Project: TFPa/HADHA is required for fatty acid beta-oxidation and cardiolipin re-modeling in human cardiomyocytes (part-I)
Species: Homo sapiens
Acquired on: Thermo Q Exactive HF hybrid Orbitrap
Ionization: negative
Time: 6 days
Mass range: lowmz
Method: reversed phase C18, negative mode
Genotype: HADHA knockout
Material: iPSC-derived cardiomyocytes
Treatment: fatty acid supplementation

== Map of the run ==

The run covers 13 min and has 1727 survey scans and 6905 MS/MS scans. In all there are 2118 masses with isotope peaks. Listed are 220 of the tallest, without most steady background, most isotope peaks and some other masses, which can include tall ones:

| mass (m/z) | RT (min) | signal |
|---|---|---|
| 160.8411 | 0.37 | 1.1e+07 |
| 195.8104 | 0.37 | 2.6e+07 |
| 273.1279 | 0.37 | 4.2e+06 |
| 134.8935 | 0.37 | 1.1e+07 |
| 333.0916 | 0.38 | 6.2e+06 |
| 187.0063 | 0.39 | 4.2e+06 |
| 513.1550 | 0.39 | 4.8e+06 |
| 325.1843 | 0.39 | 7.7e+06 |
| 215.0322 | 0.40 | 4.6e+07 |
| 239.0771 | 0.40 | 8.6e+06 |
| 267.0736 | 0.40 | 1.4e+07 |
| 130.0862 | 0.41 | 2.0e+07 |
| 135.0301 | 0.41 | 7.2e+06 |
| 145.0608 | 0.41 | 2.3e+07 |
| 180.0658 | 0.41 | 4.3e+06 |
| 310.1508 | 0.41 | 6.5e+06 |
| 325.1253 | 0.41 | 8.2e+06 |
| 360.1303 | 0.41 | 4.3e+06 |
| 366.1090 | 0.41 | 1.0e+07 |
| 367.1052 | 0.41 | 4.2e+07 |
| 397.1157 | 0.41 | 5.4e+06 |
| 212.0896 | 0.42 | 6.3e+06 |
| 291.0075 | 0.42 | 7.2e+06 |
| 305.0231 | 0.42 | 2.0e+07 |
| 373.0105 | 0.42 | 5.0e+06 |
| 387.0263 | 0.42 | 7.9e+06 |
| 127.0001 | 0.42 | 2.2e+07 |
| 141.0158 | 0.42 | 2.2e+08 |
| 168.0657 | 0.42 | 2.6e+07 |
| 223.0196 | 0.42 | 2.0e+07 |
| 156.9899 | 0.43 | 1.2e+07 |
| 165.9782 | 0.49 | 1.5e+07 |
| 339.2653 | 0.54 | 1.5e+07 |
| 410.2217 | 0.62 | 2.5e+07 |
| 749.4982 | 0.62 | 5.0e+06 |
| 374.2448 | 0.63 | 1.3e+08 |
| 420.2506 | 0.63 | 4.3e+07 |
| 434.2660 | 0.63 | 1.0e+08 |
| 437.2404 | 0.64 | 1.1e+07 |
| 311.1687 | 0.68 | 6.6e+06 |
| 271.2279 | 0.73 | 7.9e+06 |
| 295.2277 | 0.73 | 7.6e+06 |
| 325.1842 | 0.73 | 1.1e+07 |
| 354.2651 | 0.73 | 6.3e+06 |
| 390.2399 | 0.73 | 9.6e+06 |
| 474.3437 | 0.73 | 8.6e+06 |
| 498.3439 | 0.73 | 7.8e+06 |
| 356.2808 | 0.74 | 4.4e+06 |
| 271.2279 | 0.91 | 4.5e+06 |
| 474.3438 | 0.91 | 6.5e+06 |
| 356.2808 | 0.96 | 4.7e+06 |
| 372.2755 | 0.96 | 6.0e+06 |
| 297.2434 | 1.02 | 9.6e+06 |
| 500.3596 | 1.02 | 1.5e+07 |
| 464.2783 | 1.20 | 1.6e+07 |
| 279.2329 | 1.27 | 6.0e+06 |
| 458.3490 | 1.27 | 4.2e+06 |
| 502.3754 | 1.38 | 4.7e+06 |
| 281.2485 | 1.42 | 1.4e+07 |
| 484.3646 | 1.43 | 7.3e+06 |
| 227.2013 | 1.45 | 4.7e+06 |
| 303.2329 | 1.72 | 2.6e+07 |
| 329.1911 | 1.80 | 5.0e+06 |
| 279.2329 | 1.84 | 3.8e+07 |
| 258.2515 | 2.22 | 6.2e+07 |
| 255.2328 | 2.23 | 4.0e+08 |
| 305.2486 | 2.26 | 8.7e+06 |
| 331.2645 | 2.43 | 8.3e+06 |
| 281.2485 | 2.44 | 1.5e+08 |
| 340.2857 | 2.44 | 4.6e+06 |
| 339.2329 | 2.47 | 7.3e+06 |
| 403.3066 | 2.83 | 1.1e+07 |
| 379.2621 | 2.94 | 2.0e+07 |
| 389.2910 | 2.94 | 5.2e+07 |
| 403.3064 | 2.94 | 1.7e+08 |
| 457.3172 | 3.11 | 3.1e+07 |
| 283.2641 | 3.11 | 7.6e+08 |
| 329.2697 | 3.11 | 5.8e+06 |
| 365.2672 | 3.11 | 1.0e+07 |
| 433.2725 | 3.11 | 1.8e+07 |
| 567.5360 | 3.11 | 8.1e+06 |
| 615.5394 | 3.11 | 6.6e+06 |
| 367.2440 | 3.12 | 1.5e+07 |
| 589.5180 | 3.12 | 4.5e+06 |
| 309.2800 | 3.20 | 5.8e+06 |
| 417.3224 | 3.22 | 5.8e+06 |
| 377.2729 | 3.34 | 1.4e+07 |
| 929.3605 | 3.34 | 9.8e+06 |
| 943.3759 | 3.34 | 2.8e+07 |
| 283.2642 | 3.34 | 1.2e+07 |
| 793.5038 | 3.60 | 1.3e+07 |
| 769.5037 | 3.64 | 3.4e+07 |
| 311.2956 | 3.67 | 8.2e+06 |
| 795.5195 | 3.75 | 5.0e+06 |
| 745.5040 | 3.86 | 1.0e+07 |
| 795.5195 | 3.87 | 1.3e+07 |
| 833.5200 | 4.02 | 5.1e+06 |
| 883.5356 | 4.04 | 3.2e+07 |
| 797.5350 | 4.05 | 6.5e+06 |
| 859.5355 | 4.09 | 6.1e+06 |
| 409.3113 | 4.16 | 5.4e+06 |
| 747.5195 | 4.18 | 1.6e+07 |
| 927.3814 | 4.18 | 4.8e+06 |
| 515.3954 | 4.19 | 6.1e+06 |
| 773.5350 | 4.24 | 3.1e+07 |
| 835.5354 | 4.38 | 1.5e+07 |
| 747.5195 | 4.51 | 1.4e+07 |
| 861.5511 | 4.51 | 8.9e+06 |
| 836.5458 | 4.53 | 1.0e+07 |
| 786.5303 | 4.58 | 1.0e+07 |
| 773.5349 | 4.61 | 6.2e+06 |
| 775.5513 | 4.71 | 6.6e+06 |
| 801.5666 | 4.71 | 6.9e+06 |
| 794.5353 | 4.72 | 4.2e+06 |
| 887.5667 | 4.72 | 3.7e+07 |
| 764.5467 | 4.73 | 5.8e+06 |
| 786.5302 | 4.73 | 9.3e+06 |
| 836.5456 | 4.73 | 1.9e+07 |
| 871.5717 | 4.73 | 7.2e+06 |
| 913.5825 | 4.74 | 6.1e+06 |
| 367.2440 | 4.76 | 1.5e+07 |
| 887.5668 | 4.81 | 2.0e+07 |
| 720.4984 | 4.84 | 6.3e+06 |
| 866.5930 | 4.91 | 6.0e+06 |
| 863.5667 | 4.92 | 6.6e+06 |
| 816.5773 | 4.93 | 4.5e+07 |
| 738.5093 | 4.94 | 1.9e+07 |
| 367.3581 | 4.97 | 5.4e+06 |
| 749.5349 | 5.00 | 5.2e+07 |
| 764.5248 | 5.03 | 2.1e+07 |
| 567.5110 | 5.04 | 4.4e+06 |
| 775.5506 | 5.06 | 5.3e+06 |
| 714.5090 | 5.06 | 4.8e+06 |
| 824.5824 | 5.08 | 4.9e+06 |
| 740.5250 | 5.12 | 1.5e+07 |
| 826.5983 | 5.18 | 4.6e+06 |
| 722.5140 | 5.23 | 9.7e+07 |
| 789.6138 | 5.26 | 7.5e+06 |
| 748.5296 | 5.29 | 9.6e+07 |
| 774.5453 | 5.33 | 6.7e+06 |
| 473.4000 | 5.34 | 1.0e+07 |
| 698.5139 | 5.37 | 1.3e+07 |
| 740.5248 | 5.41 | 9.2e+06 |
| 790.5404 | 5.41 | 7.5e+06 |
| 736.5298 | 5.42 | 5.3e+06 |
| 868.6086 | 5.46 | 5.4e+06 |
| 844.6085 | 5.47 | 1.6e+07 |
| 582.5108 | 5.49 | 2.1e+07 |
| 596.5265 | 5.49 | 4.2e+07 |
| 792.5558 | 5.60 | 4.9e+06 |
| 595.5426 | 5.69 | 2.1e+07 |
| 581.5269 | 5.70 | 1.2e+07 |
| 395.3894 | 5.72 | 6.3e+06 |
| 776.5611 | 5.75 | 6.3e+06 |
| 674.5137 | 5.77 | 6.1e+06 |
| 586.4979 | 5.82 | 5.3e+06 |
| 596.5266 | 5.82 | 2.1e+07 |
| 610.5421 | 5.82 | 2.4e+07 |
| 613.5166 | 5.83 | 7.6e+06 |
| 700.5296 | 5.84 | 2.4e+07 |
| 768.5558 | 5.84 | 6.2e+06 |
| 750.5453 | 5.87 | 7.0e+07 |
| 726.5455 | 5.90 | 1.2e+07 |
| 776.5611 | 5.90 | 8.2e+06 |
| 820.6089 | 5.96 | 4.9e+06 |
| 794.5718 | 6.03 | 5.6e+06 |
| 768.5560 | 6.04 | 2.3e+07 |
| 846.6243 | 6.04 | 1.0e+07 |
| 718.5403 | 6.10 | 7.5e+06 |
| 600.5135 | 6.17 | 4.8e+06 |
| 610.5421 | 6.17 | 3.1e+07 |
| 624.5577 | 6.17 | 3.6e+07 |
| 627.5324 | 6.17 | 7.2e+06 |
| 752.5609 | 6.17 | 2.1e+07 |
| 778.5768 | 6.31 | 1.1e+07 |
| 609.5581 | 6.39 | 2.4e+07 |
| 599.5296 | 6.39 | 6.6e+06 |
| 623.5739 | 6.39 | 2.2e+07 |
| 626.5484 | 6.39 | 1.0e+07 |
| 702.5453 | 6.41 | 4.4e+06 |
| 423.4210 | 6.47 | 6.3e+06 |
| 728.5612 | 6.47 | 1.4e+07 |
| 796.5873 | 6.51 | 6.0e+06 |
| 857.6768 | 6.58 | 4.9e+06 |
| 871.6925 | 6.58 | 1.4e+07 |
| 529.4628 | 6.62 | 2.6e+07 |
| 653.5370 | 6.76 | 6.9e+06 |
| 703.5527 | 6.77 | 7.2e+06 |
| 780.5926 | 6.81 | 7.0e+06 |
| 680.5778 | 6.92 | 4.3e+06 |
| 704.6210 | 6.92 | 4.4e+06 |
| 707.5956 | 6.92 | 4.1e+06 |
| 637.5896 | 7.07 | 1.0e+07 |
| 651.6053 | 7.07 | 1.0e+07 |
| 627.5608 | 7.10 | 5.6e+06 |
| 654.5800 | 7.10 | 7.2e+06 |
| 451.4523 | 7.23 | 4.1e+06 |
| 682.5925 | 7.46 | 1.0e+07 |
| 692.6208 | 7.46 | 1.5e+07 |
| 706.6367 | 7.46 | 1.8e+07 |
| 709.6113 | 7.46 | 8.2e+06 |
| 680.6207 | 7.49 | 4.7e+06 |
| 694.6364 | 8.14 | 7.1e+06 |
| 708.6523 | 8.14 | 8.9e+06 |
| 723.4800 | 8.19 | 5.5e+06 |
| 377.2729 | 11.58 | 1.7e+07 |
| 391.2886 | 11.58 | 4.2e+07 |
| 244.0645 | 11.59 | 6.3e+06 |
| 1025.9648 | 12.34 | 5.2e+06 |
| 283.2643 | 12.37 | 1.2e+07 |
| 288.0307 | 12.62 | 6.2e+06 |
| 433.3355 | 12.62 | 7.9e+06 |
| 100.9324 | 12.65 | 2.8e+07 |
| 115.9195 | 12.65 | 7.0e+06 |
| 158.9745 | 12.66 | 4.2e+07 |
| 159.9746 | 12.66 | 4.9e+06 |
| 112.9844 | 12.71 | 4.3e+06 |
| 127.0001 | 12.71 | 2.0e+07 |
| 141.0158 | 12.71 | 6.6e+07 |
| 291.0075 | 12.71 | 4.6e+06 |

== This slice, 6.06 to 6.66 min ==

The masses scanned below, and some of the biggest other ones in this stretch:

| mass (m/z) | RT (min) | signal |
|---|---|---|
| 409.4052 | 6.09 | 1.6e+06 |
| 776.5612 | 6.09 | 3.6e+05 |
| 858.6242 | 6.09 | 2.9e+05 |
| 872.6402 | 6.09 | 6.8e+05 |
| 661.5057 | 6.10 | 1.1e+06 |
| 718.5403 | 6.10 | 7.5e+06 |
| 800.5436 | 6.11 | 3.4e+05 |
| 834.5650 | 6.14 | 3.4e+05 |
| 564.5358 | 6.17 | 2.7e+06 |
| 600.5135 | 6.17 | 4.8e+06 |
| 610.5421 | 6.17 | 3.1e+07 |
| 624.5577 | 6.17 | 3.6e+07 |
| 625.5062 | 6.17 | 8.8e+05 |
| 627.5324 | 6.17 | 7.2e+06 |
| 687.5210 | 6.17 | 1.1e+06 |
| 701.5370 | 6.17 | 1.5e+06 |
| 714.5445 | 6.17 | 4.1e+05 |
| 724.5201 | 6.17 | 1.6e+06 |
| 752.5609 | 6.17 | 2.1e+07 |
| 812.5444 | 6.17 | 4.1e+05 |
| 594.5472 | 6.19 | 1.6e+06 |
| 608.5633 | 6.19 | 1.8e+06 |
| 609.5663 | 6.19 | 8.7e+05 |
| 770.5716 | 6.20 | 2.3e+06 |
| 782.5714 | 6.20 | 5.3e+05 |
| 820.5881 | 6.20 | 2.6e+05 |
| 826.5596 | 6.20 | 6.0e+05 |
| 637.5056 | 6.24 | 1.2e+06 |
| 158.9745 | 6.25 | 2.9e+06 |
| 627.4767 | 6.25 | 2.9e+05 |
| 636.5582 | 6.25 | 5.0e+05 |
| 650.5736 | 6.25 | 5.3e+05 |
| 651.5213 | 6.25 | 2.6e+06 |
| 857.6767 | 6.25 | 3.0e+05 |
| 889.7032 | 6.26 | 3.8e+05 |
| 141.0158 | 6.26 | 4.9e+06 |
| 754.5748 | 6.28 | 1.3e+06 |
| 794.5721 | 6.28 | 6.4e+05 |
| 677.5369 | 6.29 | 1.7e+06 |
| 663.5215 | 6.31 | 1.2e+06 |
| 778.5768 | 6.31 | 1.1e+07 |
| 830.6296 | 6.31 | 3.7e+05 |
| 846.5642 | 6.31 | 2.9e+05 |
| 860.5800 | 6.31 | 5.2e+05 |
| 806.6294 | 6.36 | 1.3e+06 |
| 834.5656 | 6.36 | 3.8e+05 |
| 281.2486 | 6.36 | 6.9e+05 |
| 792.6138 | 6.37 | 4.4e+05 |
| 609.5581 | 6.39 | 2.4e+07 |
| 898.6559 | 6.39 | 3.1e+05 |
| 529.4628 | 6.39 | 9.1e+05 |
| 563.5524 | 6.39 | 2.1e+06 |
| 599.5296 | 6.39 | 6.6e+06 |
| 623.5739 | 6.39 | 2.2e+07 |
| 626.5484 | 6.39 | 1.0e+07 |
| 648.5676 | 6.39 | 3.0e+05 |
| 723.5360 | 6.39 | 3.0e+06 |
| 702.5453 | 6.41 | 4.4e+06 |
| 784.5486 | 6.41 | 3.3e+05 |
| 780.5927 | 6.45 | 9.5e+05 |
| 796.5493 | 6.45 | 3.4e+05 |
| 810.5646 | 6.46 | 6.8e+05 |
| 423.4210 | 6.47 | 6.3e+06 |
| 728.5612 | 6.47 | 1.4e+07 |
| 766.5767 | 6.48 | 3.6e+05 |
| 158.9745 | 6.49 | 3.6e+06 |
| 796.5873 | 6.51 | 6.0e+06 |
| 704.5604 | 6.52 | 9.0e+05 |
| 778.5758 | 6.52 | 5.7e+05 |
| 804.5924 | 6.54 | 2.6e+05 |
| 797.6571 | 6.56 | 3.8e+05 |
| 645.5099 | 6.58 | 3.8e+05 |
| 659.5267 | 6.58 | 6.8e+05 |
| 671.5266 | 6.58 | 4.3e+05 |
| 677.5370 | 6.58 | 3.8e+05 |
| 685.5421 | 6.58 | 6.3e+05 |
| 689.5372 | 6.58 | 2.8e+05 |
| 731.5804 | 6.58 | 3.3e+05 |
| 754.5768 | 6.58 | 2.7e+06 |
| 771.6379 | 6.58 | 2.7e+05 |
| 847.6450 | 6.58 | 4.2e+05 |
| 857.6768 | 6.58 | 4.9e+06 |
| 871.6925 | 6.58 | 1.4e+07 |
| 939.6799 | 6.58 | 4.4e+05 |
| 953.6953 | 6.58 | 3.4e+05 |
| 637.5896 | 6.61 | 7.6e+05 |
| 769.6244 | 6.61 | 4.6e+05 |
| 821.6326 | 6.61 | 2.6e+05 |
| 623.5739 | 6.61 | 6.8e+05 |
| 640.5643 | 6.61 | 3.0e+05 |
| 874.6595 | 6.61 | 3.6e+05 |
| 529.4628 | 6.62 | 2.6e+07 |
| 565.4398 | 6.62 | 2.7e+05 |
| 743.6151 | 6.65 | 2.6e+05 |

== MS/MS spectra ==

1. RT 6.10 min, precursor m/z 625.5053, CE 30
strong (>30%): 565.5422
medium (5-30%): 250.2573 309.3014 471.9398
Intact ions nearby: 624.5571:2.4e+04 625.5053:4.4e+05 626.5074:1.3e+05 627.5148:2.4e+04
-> Reads as inorganic or metal-containing ion. Confidence 0.65.

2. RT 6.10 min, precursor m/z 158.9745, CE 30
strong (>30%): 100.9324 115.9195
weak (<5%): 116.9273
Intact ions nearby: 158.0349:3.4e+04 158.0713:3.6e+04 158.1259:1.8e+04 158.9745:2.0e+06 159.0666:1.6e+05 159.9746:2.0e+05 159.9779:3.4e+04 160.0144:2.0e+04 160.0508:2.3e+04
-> Reads as inorganic or metal-containing ion. Confidence 0.80.

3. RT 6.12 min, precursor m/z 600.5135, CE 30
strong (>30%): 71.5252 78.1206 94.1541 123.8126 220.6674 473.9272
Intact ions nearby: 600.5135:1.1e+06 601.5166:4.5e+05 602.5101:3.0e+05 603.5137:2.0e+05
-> The ion is C36H71ClNO3-. Another ion of the same compound would help confirm this. Some main peaks are unassigned, so the spectrum may be mixed.

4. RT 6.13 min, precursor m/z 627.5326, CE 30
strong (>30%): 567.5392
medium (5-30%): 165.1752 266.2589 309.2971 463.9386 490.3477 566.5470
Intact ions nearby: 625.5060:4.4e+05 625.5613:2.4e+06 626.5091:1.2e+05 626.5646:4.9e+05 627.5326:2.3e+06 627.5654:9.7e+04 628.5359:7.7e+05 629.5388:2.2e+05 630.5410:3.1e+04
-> Appears at about the same time as scan 3, and together they fit one molecule, C36H71NO3, as [M+Cl]- there and [M+NO3]- here. Without that clue: Reads as inorganic or metal-containing ion. This scan alone may not settle the call. Confidence 0.78.

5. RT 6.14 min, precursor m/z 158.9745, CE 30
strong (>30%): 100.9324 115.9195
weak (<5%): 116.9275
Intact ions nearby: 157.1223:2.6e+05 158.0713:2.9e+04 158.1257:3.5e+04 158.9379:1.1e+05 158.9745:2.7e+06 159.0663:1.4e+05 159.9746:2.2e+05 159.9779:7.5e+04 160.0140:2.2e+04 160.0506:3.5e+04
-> Reads as inorganic or metal-containing ion. Confidence 0.80.

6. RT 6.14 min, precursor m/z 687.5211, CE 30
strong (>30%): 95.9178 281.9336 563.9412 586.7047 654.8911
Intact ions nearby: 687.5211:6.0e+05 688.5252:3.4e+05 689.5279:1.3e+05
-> Reads as inorganic or metal-containing ion. Confidence 0.65.

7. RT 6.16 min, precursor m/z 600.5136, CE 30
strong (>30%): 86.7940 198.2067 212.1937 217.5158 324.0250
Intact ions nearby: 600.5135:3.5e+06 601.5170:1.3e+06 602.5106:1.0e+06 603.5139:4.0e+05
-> The ion is C36H71ClNO3-. Another ion of the same compound would help confirm this. Some main peaks are unassigned, so the spectrum may be mixed.

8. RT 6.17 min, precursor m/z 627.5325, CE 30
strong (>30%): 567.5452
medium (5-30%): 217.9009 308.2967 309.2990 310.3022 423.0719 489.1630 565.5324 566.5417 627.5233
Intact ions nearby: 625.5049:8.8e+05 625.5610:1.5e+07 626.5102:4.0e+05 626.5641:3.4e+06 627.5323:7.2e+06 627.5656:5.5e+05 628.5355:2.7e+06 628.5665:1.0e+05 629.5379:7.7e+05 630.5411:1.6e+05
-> Elutes with scan 3, and the two masses fit one molecule, C36H71NO3, as [M+Cl]- there and [M+NO3]- here. Without that clue: Reads as inorganic or metal-containing ion. Confidence 0.80.

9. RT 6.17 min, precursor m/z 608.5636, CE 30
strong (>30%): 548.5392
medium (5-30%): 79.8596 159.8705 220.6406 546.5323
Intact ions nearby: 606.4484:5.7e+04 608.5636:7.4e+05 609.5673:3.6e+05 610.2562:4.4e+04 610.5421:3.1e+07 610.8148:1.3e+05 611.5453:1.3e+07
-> Tentative composition C38H74NO4-.

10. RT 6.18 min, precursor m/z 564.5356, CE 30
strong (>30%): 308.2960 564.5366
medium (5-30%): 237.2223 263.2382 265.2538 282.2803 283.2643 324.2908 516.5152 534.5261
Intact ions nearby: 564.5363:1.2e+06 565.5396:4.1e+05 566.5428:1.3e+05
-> Elutes with scan 3, and together they fit one molecule, C36H71NO3, as [M+Cl]- there and [M-H]- here. [M-H]- of Cer 36:1;O2, C36H71NO3; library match, given at the level the spectrum supports.
Peak assignments: 237.2223: C16H29O-; 263.2382: C18H31O-; 265.2538: C18H33O-; 282.2803: C18H36NO-; 283.2643: C18H35O2-; 308.2960: C20H38NO-; 324.2908: C20H38NO2-; 534.5261: C35H68NO2- (loss of CH2O); 564.5366: precursor

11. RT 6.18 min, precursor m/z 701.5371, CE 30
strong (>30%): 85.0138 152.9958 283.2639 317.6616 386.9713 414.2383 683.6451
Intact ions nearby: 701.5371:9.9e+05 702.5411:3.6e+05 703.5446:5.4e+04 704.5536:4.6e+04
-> Tentative composition C43H73O7-. This scan alone may not settle the call. Some main peaks are unassigned, so the spectrum may be mixed.

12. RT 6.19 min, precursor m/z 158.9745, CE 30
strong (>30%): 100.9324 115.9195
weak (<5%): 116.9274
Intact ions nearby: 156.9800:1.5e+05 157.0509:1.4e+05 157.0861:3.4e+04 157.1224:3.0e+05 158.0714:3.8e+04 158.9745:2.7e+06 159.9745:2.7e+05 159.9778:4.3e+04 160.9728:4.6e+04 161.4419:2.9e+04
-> Reads as inorganic or metal-containing ion. Confidence 0.80.

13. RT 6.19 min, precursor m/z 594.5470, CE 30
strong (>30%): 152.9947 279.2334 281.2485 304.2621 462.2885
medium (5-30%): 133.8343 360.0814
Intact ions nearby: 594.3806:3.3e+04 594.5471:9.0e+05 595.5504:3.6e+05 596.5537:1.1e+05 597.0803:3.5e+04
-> Tentative composition C37H72NO4-.

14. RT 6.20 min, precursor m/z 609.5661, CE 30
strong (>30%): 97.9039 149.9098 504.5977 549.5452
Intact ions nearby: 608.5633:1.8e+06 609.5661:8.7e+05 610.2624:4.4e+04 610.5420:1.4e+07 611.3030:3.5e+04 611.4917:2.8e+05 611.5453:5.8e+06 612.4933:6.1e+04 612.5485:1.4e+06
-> The ion is C38H74NO4-. The selected precursor is its M+1 isotope peak.

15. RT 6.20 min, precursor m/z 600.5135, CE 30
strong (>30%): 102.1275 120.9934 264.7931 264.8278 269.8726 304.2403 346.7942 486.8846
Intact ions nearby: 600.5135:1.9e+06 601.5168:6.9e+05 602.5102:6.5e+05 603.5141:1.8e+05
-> Appears at about the same time as scan 10, and the two masses fit one molecule, C36H71NO3, as [M-H]- there and [M+Cl]- here. From this scan alone: Reads as inorganic or metal-containing ion. Confidence 0.65.

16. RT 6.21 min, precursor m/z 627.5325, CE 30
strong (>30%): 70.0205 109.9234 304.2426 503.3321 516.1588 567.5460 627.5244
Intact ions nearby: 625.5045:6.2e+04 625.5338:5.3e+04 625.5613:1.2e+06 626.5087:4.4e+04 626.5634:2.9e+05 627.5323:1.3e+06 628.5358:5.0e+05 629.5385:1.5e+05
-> Appears at about the same time as scan 10, and the two masses fit one molecule, C36H71NO3, as [M-H]- there and [M+NO3]- here. Without that clue: Reads as inorganic or metal-containing ion. This scan alone may not settle the call. Confidence 0.78.

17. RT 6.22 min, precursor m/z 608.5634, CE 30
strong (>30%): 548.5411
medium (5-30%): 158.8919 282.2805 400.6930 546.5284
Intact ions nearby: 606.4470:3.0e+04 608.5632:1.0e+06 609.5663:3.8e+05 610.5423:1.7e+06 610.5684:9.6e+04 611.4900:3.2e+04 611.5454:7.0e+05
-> C38H74NO4-; most likely C36H71NO2 as [M+CH3COO]-. No structure assigned. Confidence 0.80.
Possible structures for C36H71NO2 [M+CH3COO]- (probability): N-[(Z)-18-hydroxyoctadec-9-enyl]octadecanamide, CCCCCCCCCCCCCCCCCC(=O)NCCCCCCCCC=CCCCCCCCCO: 0.13; N-[(E,2S)-1-hydroxyoctadec-4-en-2-yl]octadecanamide, CCCCCCCCCCCCCC=CCC(CO)NC(=O)CCCCCCCCCCCCCCCCC: 0.12; none of these: 0.75
Peak assignments: 282.2805: C18H36NO-; 548.5411: C36H70NO2- (loss of C2H4O2)

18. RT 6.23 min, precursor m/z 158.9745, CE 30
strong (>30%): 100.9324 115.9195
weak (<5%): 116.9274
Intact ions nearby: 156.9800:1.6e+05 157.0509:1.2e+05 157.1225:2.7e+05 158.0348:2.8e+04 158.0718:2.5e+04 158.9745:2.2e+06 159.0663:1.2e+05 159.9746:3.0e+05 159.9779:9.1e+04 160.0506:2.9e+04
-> Reads as inorganic or metal-containing ion. Confidence 0.80.

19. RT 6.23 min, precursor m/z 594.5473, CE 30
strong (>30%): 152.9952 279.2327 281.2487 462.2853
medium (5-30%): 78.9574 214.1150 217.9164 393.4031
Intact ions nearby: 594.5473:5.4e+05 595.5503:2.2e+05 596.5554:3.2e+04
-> Elutes with scan 17, and together they fit one molecule, C36H71NO2, as [M+CH3COO]- there and [M+HCOO]- here. Going by this scan only: Tentatively the lipid Cer 37:1;O3 (C37H73NO4, [M-H]-). Confidence 0.60.
Peak assignments: 279.2327: C18H31O2-; 281.2487: C18H33O2-

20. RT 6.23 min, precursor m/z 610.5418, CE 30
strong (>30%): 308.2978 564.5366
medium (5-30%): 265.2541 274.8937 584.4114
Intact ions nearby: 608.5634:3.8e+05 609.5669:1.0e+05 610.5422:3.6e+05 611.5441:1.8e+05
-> Comes out with scan 10, and together they fit one molecule, C36H71NO3, as [M-H]- there and [M+HCOO]- here. That would make the ion C37H72NO5-.
Peak assignments: 265.2541: C18H33O-; 564.5366: C36H70NO3- (loss of CH2O2)

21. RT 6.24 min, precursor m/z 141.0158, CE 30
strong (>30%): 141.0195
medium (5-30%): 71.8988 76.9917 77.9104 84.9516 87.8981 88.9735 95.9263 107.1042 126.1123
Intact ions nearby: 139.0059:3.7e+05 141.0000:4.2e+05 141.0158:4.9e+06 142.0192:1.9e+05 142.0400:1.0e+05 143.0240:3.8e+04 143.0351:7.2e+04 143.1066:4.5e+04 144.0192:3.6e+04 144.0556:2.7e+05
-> Reads as inorganic or metal-containing ion. Confidence 0.65.

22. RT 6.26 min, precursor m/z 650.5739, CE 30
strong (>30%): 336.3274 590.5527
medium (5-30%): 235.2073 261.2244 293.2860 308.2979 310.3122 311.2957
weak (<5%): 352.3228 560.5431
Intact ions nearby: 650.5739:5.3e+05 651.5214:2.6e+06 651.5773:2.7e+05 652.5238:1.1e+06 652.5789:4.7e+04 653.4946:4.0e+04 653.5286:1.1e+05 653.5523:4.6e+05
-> Tentatively the lipid Cer 38:2;O2 (C38H73NO3, [M+CH3COO]-). Confidence 0.64.
Peak assignments: 235.2073: C16H27O-; 310.3122: C20H40NO-; 311.2957: C20H39O2-; 336.3274: C22H42NO-; 352.3228: C22H42NO2-; 590.5527: C38H72NO3- (loss of C2H4O2)

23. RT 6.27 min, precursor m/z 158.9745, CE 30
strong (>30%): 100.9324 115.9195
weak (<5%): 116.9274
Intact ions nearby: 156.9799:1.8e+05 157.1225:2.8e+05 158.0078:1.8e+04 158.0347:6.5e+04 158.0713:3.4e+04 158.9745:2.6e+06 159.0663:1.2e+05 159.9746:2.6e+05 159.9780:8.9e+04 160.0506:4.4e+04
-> Reads as inorganic or metal-containing ion. Confidence 0.80.

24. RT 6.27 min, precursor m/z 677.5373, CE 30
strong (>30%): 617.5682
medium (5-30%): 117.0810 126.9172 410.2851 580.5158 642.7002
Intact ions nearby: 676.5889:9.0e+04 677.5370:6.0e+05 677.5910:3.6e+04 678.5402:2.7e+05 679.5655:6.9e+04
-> Reads as inorganic or metal-containing ion. Confidence 0.65.

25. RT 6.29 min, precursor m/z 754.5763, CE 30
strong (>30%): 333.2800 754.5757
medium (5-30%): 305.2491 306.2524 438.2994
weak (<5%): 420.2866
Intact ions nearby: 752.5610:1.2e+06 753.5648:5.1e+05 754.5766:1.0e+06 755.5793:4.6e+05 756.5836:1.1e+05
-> Tentatively the lipid PE O-38:3 (C43H82NO7P, [M-H]-). Confidence 0.56.
Peak assignments: 305.2491: C20H33O2-; 333.2800: C22H37O2-; 438.2994: C21H45NO6P-; 754.5757: precursor

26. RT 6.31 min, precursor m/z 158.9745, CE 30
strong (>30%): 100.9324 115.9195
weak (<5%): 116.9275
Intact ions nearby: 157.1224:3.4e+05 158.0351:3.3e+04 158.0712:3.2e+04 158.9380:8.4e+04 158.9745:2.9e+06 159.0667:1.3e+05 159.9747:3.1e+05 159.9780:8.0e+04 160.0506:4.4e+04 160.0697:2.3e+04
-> Reads as inorganic or metal-containing ion. Confidence 0.80.

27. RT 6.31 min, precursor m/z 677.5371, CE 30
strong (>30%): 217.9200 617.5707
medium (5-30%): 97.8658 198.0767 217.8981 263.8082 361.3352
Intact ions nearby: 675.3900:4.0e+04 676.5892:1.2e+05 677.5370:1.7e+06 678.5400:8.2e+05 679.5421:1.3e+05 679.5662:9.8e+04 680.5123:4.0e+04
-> Reads as inorganic or metal-containing ion. Confidence 0.65.

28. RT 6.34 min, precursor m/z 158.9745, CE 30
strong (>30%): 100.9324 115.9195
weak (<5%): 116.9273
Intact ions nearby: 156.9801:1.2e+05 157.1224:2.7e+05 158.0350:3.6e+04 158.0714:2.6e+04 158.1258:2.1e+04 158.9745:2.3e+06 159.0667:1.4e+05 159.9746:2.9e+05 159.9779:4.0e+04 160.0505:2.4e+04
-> Reads as inorganic or metal-containing ion. Confidence 0.80.

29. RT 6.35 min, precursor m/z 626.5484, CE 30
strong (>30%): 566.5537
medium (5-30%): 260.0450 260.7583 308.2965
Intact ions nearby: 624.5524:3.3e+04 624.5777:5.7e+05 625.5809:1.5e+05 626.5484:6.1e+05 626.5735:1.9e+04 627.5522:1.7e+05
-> Reads as inorganic or metal-containing ion. Confidence 0.65.

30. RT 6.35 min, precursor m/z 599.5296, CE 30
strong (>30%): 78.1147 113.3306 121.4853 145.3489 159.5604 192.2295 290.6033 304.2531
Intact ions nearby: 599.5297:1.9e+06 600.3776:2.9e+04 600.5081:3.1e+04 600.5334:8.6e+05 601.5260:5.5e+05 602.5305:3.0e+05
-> The ion is C36H72ClN2O2-. Another ion of the same compound would help confirm this. Some main peaks are unassigned, so the spectrum may be mixed.

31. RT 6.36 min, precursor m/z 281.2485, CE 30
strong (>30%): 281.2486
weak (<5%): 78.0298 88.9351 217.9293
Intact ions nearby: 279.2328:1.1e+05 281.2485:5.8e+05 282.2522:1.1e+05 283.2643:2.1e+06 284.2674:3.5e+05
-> The ion is C18H33O2-. Possibly formed in the source.

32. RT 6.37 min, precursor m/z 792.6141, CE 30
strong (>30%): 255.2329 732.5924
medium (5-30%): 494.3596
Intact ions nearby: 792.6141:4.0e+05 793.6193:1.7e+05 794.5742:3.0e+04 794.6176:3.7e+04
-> Tentatively the lipid PC O-34:0 (C42H86NO7P, [M+HCOO]-). Confidence 0.68.
Peak assignments: 255.2329: C16H31O2-; 732.5924: C41H83NO7P- (loss of C2H4O2)

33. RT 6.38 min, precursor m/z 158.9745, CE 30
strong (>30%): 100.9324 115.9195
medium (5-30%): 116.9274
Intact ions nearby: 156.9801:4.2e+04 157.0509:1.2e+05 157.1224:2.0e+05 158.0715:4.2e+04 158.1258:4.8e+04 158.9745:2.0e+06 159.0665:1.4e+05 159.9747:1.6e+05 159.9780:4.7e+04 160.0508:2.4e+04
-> Reads as inorganic or metal-containing ion. Confidence 0.80.

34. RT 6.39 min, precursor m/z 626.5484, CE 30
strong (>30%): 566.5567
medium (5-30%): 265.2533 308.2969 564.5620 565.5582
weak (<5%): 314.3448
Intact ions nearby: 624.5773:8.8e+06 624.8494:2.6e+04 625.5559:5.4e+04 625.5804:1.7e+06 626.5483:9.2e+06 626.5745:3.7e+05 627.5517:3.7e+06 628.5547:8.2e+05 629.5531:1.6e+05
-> Appears at about the same time as scan 30, and together they fit one molecule, C36H72N2O2, as [M+Cl]- there and [M+NO3]- here. Going by this scan only: Reads as inorganic or metal-containing ion. Confidence 0.80.

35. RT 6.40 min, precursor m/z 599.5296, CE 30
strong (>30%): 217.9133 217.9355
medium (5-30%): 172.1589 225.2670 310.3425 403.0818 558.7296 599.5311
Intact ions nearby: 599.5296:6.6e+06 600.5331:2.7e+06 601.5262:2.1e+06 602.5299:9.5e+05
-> The ion is C36H72ClN2O2-. Another ion of the same compound would help confirm this. Some main peaks are unassigned, so the spectrum may be mixed.

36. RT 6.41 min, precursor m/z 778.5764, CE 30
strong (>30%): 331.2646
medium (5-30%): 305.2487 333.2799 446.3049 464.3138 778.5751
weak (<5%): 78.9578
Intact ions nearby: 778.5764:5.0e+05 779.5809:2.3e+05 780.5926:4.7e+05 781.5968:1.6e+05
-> Tentatively the lipid PE O-40:5 (C45H82NO7P, [M-H]-). Confidence 0.51.
Peak assignments: 305.2487: C20H33O2-; 331.2646: C22H35O2-; 333.2799: C22H37O2-; 446.3049: C23H45NO5P-; 464.3138: C23H47NO6P-; 778.5751: precursor

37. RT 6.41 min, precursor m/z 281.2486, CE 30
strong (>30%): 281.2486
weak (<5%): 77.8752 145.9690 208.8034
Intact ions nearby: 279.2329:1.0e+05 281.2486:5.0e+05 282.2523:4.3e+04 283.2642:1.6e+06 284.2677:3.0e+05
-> The ion is C18H33O2-. Possibly formed in the source.

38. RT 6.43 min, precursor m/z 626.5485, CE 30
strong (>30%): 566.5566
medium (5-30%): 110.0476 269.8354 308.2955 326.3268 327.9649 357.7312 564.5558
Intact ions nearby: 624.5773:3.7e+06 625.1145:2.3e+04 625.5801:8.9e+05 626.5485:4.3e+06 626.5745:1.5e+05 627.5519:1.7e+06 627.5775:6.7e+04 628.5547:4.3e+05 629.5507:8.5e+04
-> Appears at about the same time as scan 30, and together they fit one molecule, C36H72N2O2, as [M+Cl]- there and [M+NO3]- here. Without that clue: Reads as inorganic or metal-containing ion. Confidence 0.80.

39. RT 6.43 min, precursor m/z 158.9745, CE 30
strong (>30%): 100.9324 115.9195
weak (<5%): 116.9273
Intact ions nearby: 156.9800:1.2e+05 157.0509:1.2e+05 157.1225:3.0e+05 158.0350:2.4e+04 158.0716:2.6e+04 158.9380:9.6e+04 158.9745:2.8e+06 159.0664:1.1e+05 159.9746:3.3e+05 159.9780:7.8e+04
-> Reads as inorganic or metal-containing ion. Confidence 0.80.

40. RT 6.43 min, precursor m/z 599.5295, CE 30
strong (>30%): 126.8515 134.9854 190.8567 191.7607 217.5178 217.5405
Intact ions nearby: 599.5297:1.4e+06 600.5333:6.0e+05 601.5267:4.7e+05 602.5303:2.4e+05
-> The ion is C36H72ClN2O2-. Another ion of the same compound would help confirm this. Some main peaks are unassigned, so the spectrum may be mixed.

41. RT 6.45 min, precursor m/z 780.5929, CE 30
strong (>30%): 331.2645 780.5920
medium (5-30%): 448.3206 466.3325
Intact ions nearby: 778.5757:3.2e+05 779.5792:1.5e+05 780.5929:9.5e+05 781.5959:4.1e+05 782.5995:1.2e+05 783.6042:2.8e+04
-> Probably PE O-40:4, C45H84NO7P, as [M-H]-. Confidence 0.81.
Peak assignments: 331.2645: C22H35O2-; 448.3206: C23H47NO5P-; 780.5920: precursor

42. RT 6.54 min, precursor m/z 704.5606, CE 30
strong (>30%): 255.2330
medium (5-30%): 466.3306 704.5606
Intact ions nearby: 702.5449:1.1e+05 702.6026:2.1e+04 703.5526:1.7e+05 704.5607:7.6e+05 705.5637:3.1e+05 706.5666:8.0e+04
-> C39H79NO7P-; most likely C39H80NO7P as [M-H]-. No structure assigned. Confidence 0.98. Likely class: Glycerophospholipids.
Peak assignments: 255.2330: C16H31O2-; 466.3306: C23H49NO6P-; 704.5606: precursor

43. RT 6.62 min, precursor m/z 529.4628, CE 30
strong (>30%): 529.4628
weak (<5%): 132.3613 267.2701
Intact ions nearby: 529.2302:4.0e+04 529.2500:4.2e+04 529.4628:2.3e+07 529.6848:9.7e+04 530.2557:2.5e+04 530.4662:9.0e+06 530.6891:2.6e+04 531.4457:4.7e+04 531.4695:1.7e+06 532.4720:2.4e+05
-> [M-H]- of C35H62O3; a weak lead is Irganox 1076, CCCCCCCCCCCCCCCCCCOC(=O)CCc1cc(C(C)(C)C)c(O)c(C(C)(C)C)c1 or something close to it. Confidence 0.68. Likely class: Fatty Acyls. This scan alone may not settle the call.
Possible structures for C35H62O3 [M-H]- (probability): Irganox 1076, CCCCCCCCCCCCCCCCCCOC(=O)CCc1cc(C(C)(C)C)c(O)c(C(C)(C)C)c1: 0.27; octadecyl 3-(2,3-ditert-butyl-4-hydroxyphenyl)propanoate, CCCCCCCCCCCCCCCCCCOC(=O)CCc1ccc(O)c(C(C)(C)C)c1C(C)(C)C: 0.06; octadecyl 3-(2,6-ditert-butyl-4-hydroxyphenyl)propanoate, CCCCCCCCCCCCCCCCCCOC(=O)CCc1c(C(C)(C)C)cc(O)cc1C(C)(C)C: 0.05; CCCCCCCCCCCC(CCCCCC)OC(=O)CCc1cc(C(C)(C)C)c(O)c(C(C)(C)C)c1: 0.03; octadecyl 3-(2,5-ditert-butyl-4-hydroxyphenyl)propanoate, CCCCCCCCCCCCCCCCCCOC(=O)CCc1cc(C(C)(C)C)c(O)cc1C(C)(C)C: 0.03; none of these: 0.56
Peak assignments: 267.2701: C18H35O-; 529.4628: precursor

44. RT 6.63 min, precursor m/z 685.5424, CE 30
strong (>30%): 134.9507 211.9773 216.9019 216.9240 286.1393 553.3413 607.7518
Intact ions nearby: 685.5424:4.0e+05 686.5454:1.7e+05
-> Reads as inorganic or metal-containing ion. Confidence 0.65.

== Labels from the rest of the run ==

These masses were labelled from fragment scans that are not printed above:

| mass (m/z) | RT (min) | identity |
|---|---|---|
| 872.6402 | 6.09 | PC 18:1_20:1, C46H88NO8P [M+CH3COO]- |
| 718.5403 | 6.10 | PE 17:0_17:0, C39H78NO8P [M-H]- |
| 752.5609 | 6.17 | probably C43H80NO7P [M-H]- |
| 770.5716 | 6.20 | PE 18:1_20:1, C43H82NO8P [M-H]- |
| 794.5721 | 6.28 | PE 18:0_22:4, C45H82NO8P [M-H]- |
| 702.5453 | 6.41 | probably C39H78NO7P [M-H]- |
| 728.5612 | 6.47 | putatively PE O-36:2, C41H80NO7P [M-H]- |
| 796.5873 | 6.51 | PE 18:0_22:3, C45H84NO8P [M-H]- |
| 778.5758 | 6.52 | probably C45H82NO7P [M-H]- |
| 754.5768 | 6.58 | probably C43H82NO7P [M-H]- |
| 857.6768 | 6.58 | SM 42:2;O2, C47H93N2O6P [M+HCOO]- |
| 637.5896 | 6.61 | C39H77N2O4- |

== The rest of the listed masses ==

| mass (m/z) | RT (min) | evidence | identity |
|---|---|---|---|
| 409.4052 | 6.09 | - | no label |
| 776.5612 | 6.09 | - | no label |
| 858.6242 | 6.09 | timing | probably [M+HCOO]- of the molecule that gives 872.6402 (PC 18:1_20:1) |
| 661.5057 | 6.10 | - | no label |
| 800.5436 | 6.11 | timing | probably [M-H+CH3COONa]- of the molecule that gives 718.5403 (PE 17:0_17:0) |
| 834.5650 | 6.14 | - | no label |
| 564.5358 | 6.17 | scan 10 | putatively Cer 36:1;O2, C36H71NO3 [M-H]- |
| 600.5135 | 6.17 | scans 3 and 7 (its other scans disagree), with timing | probably [M+Cl]- of the molecule that gives 564.5358 (putatively Cer 36:1;O2) |
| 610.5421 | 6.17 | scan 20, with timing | probably [M+HCOO]- of the molecule that gives 564.5358 (putatively Cer 36:1;O2) |
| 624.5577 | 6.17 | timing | probably [M+CH3COO]- of the molecule that gives 564.5358 (putatively Cer 36:1;O2) |
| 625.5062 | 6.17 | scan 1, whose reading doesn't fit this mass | no label |
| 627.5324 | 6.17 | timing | probably [M+NO3]- of the molecule that gives 564.5358 (putatively Cer 36:1;O2) |
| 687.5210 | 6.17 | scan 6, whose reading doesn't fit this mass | no label |
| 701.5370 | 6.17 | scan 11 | tentatively C43H73O7- (the spectrum may be mixed) |
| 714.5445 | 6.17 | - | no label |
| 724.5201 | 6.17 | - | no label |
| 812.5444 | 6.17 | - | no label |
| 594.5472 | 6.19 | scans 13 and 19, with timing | tentatively Cer 37:1;O3, C37H73NO4 [M-H]-, though it may just be [M+HCOO]- of the molecule that gives 608.5633 (C36H71NO2) |
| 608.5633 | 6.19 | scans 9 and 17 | probably C36H71NO2 [M+CH3COO]- |
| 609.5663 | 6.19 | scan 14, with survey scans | probably an isotope peak of 608.5633 |
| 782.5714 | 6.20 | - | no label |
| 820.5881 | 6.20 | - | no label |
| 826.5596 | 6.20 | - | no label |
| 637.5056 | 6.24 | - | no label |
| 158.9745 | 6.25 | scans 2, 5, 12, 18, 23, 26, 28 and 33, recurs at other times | probably an inorganic or metal-containing ion (perhaps background, or a peak's tail) |
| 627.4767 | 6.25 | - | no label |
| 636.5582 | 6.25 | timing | probably [M+HCOO]- of the molecule that gives 650.5736 (tentatively Cer 38:2;O2) |
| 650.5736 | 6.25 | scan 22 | tentatively Cer 38:2;O2, C38H73NO3 [M+CH3COO]- |
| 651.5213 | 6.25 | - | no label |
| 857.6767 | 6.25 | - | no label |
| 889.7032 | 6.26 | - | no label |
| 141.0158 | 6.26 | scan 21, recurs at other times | probably an inorganic or metal-containing ion (perhaps background, or a peak's tail) |
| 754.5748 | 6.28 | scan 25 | tentatively PE O-38:3, C43H82NO7P [M-H]- |
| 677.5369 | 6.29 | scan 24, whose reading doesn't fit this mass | no label |
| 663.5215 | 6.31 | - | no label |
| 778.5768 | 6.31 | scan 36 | tentatively PE O-40:5, C45H82NO7P [M-H]- |
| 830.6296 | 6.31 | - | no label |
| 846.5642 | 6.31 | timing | probably [M-H+HCOONa]- of the molecule that gives 778.5768 (tentatively PE O-40:5) |
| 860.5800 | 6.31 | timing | probably [M-H+CH3COONa]- of the molecule that gives 778.5768 (tentatively PE O-40:5) |
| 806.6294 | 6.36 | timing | probably [M+CH3COO]- of the molecule that gives 792.6138 (tentatively PC O-34:0) |
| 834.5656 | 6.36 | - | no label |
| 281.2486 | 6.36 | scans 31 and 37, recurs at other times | probably C18H33O2- (perhaps background, or a peak's tail) |
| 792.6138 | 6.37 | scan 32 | tentatively PC O-34:0, C42H86NO7P [M+HCOO]- |
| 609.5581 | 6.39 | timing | probably [M+HCOO]- of the molecule that gives 599.5296 (C36H72N2O2) |
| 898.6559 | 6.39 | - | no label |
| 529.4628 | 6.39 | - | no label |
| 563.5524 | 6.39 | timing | probably [M-H]- of the molecule that gives 599.5296 (C36H72N2O2) |
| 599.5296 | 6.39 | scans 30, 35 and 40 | probably C36H72ClN2O2- (the spectrum may be mixed), which with 563.5524, 609.5581, 623.5739 and 626.5484 fits [M+Cl]- of C36H72N2O2 |
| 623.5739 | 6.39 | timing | probably [M+CH3COO]- of the molecule that gives 599.5296 (C36H72N2O2) |
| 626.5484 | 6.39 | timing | probably [M+NO3]- of the molecule that gives 599.5296 (C36H72N2O2) |
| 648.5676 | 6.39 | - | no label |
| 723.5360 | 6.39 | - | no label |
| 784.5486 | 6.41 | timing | probably [M-H+CH3COONa]- of the molecule that gives 702.5453 (C39H78NO7P) |
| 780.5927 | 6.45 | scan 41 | likely PE O-40:4, C45H84NO7P [M-H]- |
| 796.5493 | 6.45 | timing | probably [M-H+HCOONa]- of the molecule that gives 728.5612 (putatively PE O-36:2) |
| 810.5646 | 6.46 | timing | probably [M-H+CH3COONa]- of the molecule that gives 728.5612 (putatively PE O-36:2) |
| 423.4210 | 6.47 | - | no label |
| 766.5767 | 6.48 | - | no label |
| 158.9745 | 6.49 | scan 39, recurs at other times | probably an inorganic or metal-containing ion (perhaps background, or a peak's tail) |
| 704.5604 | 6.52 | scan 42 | probably C39H80NO7P [M-H]- |
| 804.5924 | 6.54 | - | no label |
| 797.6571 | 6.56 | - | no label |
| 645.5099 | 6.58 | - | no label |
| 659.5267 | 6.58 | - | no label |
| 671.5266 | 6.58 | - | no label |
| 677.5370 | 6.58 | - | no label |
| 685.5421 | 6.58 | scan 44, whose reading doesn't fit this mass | no label |
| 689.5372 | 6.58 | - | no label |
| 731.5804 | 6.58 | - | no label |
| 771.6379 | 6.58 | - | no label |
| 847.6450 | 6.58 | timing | probably [M+Cl]- of the molecule that gives 857.6768 (SM 42:2;O2) |
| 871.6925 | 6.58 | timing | probably [M+CH3COO]- of the molecule that gives 857.6768 (SM 42:2;O2) |
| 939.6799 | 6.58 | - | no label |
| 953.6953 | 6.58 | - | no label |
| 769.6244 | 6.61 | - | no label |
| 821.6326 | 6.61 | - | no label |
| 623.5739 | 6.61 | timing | probably [M+HCOO]- of the molecule that gives 637.5896 (C37H74N2O2) |
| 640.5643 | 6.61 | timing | probably [M+NO3]- of the molecule that gives 637.5896 (C37H74N2O2) |
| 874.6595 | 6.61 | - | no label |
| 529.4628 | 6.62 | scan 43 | tentatively Irganox 1076 or an isomer, C35H62O3 [M-H]-, usually a lab contaminant |
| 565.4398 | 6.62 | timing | probably [M+Cl]- of the molecule that gives 529.4628 (tentatively Irganox 1076 or an isomer), usually a lab contaminant |
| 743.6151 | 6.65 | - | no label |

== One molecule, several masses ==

- At 6.09 min, 2 masses probably come from one molecule, PC 18:1_20:1 (C46H88NO8P): 872.6402 [M+CH3COO]- and 858.6242 [M+HCOO]-.
- At 6.10 min, 2 masses probably come from one molecule, PE 17:0_17:0 (C39H78NO8P): 718.5403 [M-H]- and 800.5436 [M-H+CH3COONa]-.
- At 6.17 min, 5 masses probably come from one molecule, putatively Cer 36:1;O2 (C36H71NO3): 564.5358 [M-H]-, 610.5421 [M+HCOO]-, 624.5577 [M+CH3COO]-, 600.5135 [M+Cl]- and 627.5324 [M+NO3]-.
- At 6.25 min, 2 masses probably come from one molecule, tentatively Cer 38:2;O2 (C38H73NO3): 650.5736 [M+CH3COO]- and 636.5582 [M+HCOO]-.
- At 6.31 min, 3 masses probably come from one molecule, tentatively PE O-40:5 (C45H82NO7P): 778.5768 [M-H]-, 846.5642 [M-H+HCOONa]- and 860.5800 [M-H+CH3COONa]-.
- At 6.37 min, 2 masses probably come from one molecule, tentatively PC O-34:0 (C42H86NO7P): 792.6138 [M+HCOO]- and 806.6294 [M+CH3COO]-.
- At 6.39 min, 5 masses probably come from one molecule, C36H72N2O2: 599.5296 [M+Cl]-, 563.5524 [M-H]-, 609.5581 [M+HCOO]-, 623.5739 [M+CH3COO]- and 626.5484 [M+NO3]-.
- At 6.41 min, 2 masses probably come from one molecule, C39H78NO7P: 702.5453 [M-H]- and 784.5486 [M-H+CH3COONa]-.
- At 6.47 min, 3 masses probably come from one molecule, putatively PE O-36:2 (C41H80NO7P): 728.5612 [M-H]-, 796.5493 [M-H+HCOONa]- and 810.5646 [M-H+CH3COONa]-.
- At 6.58 min, 3 masses probably come from one molecule, SM 42:2;O2 (C47H93N2O6P): 857.6768 [M+HCOO]-, 871.6925 [M+CH3COO]- and 847.6450 [M+Cl]-.
- At 6.61 min, 3 masses probably come from one molecule, C37H74N2O2: 637.5896 [M+CH3COO]-, 623.5739 [M+HCOO]- and 640.5643 [M+NO3]-.
- At 6.62 min, 2 masses probably come from one molecule, tentatively Irganox 1076 or an isomer (C35H62O3), usually a lab contaminant: 529.4628 [M-H]- and 565.4398 [M+Cl]-.